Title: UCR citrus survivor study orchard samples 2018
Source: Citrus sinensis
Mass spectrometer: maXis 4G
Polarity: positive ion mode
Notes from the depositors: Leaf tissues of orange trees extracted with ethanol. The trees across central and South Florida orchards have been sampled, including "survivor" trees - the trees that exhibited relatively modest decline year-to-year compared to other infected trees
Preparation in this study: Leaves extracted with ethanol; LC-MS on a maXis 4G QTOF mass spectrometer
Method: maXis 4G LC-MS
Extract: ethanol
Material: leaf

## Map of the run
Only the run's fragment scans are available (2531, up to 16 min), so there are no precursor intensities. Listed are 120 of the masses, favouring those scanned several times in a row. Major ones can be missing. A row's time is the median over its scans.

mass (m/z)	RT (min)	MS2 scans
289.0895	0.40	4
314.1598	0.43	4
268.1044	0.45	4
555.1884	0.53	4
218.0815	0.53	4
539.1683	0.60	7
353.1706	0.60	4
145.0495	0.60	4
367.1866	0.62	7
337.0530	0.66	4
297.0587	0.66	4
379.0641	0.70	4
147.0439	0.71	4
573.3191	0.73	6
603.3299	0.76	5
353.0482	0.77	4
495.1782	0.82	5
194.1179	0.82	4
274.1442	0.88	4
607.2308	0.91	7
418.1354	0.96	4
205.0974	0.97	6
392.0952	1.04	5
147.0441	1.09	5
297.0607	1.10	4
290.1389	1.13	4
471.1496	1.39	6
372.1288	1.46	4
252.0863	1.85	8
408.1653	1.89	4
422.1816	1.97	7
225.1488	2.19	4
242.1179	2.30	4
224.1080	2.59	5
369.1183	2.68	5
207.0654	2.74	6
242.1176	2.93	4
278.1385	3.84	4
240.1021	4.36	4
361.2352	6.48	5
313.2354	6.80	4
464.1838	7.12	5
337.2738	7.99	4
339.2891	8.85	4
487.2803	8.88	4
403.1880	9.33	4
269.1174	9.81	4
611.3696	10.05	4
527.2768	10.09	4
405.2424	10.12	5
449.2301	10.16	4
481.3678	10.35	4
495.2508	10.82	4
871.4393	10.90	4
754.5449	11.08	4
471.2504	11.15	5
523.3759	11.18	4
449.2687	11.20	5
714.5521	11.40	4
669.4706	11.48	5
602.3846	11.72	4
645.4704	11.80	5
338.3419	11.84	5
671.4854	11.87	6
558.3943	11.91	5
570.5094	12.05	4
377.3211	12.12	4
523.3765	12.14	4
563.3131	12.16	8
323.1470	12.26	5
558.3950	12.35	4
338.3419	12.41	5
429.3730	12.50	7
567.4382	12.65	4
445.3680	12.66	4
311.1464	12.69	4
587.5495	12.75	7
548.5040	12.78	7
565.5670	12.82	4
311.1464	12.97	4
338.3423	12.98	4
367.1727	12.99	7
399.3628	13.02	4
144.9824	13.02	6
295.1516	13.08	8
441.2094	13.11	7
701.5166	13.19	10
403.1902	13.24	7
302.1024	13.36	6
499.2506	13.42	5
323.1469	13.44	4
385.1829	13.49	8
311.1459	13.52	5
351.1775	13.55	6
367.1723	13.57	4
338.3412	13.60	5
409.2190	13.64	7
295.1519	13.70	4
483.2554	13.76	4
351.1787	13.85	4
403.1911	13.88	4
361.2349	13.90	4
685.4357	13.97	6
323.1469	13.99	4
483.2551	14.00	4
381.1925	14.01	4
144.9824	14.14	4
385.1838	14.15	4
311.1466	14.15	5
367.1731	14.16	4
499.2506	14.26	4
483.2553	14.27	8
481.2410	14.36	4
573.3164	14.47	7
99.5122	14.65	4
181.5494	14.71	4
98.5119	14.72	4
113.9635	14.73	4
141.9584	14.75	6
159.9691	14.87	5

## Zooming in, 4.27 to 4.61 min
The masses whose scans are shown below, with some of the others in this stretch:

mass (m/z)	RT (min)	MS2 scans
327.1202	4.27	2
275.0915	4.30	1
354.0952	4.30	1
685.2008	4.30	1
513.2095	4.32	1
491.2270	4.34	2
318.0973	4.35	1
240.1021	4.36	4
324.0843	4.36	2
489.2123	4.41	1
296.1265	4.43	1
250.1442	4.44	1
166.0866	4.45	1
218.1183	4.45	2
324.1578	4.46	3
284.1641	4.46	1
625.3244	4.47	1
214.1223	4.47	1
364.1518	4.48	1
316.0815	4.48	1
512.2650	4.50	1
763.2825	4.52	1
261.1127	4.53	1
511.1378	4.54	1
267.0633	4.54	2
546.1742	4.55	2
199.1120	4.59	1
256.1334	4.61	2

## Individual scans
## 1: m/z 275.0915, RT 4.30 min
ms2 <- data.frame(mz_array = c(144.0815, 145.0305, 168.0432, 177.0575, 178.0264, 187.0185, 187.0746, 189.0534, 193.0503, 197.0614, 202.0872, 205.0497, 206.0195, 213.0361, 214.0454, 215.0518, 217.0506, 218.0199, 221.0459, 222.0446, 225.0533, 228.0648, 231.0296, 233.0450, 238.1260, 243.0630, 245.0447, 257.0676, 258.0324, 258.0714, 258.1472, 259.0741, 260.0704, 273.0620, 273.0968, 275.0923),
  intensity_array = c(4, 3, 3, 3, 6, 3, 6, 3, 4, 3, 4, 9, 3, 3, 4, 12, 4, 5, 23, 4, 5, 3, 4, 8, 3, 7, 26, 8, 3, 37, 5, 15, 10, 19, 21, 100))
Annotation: Precursor loses C3H6 to 233.0450. The ion is C15H15O5+. A better scan would help confirm this.

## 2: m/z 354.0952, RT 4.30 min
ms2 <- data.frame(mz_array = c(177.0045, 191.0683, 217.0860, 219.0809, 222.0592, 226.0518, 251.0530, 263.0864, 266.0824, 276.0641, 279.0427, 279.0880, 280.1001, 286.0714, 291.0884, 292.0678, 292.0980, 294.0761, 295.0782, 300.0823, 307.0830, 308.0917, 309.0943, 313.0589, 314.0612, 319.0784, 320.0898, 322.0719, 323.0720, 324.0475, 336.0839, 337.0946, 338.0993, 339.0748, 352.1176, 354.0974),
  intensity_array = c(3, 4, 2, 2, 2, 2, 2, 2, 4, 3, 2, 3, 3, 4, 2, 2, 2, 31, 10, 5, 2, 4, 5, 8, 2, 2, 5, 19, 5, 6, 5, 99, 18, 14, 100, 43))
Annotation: Fragments: 322.0719 C18H12NO5+, 308.0917 C18H14NO4+, 294.0761 C17H12NO4+. Best ion formula, uncertain: C19H16NO6+.

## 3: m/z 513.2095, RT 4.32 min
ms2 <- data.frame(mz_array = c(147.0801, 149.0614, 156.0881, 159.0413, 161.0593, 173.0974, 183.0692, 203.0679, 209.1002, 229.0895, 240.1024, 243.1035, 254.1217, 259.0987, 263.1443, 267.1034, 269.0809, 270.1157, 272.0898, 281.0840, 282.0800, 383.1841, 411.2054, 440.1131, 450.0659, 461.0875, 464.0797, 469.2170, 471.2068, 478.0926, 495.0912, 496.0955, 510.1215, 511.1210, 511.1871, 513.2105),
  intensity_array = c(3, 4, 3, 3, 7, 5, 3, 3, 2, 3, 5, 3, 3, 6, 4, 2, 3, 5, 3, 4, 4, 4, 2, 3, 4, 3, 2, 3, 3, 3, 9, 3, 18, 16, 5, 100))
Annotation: Best ion formula, uncertain: C26H34NaO9+. A better scan would help confirm this.

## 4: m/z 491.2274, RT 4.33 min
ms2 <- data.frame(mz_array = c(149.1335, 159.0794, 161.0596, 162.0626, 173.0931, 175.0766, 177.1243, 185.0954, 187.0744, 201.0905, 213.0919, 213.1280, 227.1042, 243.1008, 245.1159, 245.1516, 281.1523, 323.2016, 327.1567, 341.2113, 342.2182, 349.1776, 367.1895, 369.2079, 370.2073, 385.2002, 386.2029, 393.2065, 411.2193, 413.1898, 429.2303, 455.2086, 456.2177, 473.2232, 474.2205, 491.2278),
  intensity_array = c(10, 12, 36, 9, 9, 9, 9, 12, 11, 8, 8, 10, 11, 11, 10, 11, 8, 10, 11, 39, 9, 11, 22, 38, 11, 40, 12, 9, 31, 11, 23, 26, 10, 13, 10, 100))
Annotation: Assigned product ions: 385.2002 C23H29O5+, 369.2079 C23H29O4+, 341.2113 C22H29O3+, 161.0596 C10H9O2+. Best ion formula, uncertain: C26H35O9+.

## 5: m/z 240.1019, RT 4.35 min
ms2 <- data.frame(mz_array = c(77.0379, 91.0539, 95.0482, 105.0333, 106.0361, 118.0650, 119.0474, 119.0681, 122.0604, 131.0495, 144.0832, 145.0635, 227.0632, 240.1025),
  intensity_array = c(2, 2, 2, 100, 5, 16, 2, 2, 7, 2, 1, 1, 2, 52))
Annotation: Peaks explained: 122.0604 C7H8NO+, 118.0650 C8H8N+, 105.0333 C7H5O+. The ion is C15H14NO2+.

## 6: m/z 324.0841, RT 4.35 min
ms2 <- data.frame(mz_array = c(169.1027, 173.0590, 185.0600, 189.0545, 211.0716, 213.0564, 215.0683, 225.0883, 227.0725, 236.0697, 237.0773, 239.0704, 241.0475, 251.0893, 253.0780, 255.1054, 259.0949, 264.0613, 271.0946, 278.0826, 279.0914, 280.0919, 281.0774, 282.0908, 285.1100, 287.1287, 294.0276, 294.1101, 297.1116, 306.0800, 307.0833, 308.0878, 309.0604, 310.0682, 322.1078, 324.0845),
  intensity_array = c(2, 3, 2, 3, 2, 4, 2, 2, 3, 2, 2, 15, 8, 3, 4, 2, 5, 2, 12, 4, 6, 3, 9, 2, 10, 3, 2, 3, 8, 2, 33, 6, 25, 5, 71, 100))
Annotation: Precursor loses HNCO to 281.0774. Fragments: 281.0774 C15H14NaO4+, 239.0704 C15H11O3+. Likely formula C16H15NO5 ([M+Na]+, ion C16H15NNaO5+).

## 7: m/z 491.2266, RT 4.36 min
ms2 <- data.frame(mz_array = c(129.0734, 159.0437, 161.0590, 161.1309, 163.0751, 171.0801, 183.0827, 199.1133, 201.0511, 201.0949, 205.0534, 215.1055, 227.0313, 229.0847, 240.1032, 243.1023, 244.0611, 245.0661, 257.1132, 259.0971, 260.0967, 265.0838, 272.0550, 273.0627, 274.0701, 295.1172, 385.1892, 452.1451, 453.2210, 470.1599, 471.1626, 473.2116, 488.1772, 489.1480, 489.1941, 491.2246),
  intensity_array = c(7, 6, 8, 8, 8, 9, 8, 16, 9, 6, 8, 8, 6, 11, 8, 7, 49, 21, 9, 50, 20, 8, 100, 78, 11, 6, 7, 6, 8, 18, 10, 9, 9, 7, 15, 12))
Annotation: Best ion formula, uncertain: C26H35O9+. A better scan would help confirm this.

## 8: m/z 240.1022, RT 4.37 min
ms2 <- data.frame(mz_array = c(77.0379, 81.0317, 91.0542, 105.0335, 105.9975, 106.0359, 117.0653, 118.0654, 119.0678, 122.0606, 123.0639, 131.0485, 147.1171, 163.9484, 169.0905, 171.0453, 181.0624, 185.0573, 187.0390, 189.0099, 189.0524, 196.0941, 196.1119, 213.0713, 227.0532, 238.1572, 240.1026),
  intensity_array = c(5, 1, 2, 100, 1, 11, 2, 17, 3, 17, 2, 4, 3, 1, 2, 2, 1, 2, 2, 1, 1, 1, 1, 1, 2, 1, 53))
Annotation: Assigned product ions: 122.0606 C7H8NO+, 118.0654 C8H8N+, 105.0335 C7H5O+. Likely formula C15H13NO2 ([M+H]+, ion C15H14NO2+).

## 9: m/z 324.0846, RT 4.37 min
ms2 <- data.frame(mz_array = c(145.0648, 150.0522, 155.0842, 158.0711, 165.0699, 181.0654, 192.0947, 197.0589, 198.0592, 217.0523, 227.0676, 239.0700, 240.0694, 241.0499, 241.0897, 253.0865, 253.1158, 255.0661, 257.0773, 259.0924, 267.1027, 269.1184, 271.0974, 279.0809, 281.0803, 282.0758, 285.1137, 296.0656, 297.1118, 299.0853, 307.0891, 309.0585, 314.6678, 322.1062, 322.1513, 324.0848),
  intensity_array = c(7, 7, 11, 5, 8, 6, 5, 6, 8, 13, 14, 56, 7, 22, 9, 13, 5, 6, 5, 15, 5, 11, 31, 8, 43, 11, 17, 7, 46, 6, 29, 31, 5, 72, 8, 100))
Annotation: Best ion formula, uncertain: C16H15NNaO5+. A better scan would help confirm this.

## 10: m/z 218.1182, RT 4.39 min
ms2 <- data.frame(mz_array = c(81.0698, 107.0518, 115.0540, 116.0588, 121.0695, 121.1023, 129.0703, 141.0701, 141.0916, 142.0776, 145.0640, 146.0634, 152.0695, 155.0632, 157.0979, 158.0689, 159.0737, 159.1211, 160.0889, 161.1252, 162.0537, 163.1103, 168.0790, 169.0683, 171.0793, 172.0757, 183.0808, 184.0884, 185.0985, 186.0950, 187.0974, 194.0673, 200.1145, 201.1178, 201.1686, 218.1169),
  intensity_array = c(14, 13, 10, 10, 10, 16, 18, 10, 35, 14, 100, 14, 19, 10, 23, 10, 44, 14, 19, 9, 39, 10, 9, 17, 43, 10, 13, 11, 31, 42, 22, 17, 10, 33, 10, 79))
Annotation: Precursor loses H2O + NH3 to 183.0808. Peaks explained: 171.0793 C12H11O+, 145.0640 C10H9O+. Best ion formula, uncertain: C13H16NO2+.

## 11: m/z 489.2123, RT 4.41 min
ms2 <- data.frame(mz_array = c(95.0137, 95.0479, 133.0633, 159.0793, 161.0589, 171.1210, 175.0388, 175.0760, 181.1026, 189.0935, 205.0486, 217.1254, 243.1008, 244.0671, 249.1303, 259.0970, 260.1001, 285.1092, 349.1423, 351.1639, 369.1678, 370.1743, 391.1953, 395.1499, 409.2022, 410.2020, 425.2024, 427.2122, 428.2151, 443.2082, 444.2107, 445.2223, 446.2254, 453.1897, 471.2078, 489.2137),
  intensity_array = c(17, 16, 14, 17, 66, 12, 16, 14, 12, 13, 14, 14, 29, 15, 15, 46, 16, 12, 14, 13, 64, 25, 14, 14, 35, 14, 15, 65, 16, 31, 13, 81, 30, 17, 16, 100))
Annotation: Assigned ions: 445.2223 C25H33O7+, 161.0589 C10H9O2+. Likely formula C26H32O9 ([M+H]+, ion C26H33O9+).

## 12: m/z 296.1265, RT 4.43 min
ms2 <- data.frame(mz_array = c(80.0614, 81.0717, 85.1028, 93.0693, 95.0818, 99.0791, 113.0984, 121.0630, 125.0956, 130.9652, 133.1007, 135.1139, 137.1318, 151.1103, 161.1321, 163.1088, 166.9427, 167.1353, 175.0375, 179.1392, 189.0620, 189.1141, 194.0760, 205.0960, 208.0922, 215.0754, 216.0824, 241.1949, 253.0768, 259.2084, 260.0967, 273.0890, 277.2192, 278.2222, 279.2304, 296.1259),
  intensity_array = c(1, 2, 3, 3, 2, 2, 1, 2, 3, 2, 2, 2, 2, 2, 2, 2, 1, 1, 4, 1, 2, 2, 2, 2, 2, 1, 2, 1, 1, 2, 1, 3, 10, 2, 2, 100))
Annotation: Best ion formula, uncertain: C16H19NNaO3+. Another ion of the same compound would help confirm this.

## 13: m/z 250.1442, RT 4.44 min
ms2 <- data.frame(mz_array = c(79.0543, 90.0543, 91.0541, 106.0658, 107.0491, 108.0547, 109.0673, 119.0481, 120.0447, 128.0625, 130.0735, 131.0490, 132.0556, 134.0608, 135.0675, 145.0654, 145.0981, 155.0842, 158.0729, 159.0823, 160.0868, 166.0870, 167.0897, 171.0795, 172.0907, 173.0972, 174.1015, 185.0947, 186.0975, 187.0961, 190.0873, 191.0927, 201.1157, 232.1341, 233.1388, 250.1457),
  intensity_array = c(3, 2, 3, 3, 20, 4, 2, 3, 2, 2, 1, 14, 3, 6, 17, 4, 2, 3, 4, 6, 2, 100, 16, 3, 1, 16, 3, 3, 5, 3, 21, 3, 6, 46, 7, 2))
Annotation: Assigned ions: 232.1341 C14H18NO2+, 166.0870 C9H12NO2+. The ion is C14H20NO3+. Likely class: Phenol ethers.

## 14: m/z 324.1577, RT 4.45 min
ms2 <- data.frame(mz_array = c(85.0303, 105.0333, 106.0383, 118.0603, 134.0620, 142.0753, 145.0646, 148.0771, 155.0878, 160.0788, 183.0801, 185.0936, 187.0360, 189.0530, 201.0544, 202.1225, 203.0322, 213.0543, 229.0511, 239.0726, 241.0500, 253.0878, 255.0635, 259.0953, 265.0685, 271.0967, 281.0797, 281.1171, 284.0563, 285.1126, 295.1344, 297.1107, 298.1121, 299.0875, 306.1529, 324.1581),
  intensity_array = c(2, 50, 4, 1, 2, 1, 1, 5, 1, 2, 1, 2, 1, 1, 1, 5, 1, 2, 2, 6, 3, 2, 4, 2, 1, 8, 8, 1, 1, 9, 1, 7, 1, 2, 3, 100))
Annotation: Best ion formula, uncertain: C20H22NO3+. A better scan would help confirm this.

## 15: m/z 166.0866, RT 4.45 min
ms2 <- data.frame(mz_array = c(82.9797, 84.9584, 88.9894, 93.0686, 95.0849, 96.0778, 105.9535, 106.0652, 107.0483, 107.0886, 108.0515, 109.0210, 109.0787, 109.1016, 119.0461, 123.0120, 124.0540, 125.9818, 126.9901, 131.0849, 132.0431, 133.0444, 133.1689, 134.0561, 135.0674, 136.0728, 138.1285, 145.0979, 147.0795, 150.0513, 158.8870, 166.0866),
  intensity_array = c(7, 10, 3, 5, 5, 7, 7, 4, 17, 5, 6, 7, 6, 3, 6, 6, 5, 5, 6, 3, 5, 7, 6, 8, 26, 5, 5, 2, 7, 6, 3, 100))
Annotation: Precursor loses C2H4O2 to 106.0652. Fragment formulas: 107.0483 C7H7O+, 95.0849 C7H11+. Likely formula C9H11NO2 ([M+H]+, ion C9H12NO2+).

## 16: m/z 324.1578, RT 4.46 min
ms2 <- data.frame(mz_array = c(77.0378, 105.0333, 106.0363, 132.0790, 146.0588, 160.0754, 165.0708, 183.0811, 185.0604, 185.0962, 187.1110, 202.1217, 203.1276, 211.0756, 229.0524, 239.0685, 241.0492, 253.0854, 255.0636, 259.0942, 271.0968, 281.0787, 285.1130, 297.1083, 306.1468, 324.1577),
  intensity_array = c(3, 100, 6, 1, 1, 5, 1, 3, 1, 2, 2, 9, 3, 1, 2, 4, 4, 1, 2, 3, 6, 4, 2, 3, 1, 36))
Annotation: Fragments: 202.1217 C13H16NO+, 105.0333 C7H5O+. Best ion formula, uncertain: C20H22NO3+.

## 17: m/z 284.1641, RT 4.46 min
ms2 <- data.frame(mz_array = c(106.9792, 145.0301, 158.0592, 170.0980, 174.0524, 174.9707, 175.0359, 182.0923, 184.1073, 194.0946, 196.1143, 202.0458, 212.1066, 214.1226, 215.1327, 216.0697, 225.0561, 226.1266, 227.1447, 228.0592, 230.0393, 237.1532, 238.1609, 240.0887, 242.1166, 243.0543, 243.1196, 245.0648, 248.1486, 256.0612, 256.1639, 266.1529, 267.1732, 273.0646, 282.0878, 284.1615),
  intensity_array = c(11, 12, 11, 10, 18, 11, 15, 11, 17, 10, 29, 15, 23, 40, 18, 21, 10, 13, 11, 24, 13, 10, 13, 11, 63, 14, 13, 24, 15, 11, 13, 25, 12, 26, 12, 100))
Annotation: Precursor loses H2O to 266.1529, C3H6 to 242.1166.

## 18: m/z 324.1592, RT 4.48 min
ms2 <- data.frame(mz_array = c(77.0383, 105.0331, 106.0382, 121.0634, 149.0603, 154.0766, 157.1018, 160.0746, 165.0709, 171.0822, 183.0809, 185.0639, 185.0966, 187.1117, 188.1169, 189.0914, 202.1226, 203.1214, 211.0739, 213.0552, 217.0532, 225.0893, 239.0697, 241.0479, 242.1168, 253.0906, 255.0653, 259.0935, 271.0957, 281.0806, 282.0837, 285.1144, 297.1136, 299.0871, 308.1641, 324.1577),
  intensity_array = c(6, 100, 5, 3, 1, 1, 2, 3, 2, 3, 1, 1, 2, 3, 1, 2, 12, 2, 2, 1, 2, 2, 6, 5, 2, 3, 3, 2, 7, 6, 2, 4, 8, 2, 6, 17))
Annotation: Best ion formula, uncertain: C20H22NO3+. A better scan would help confirm this.

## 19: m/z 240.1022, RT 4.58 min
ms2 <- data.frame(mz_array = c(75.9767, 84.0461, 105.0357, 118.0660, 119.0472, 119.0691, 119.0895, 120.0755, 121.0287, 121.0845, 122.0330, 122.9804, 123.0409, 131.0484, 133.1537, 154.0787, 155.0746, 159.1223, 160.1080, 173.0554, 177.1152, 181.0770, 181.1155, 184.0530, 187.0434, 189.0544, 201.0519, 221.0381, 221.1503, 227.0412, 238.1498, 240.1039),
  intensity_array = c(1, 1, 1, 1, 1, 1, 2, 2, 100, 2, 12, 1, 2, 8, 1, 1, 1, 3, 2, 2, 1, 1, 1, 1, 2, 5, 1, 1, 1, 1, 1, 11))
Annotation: Best ion formula, uncertain: C15H14NO2+. A better scan would help confirm this.

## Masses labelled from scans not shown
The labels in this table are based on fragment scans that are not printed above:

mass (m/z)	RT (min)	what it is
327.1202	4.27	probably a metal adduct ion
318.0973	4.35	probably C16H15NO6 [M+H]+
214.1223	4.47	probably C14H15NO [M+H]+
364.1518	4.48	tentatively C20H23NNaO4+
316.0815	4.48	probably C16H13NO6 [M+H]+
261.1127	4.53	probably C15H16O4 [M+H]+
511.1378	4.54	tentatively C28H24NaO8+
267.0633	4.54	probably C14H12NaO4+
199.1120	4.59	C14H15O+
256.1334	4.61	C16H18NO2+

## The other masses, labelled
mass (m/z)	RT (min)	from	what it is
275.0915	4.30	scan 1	probably C15H15O5+
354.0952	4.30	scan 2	tentatively C19H16NO6+
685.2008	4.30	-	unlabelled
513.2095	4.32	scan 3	tentatively C26H34NaO9+
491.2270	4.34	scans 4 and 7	tentatively C26H35O9+
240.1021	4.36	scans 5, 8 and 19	probably C15H13NO2 [M+H]+
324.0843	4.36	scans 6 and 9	probably C16H15NO5 [M+Na]+
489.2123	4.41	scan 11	probably C26H32O9 [M+H]+
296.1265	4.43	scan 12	tentatively C16H19NNaO3+
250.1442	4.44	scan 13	C14H20NO3+
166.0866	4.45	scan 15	probably C9H11NO2 [M+H]+
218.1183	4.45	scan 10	tentatively C13H16NO2+
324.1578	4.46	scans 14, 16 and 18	tentatively C20H22NO3+
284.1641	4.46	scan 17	unlabelled
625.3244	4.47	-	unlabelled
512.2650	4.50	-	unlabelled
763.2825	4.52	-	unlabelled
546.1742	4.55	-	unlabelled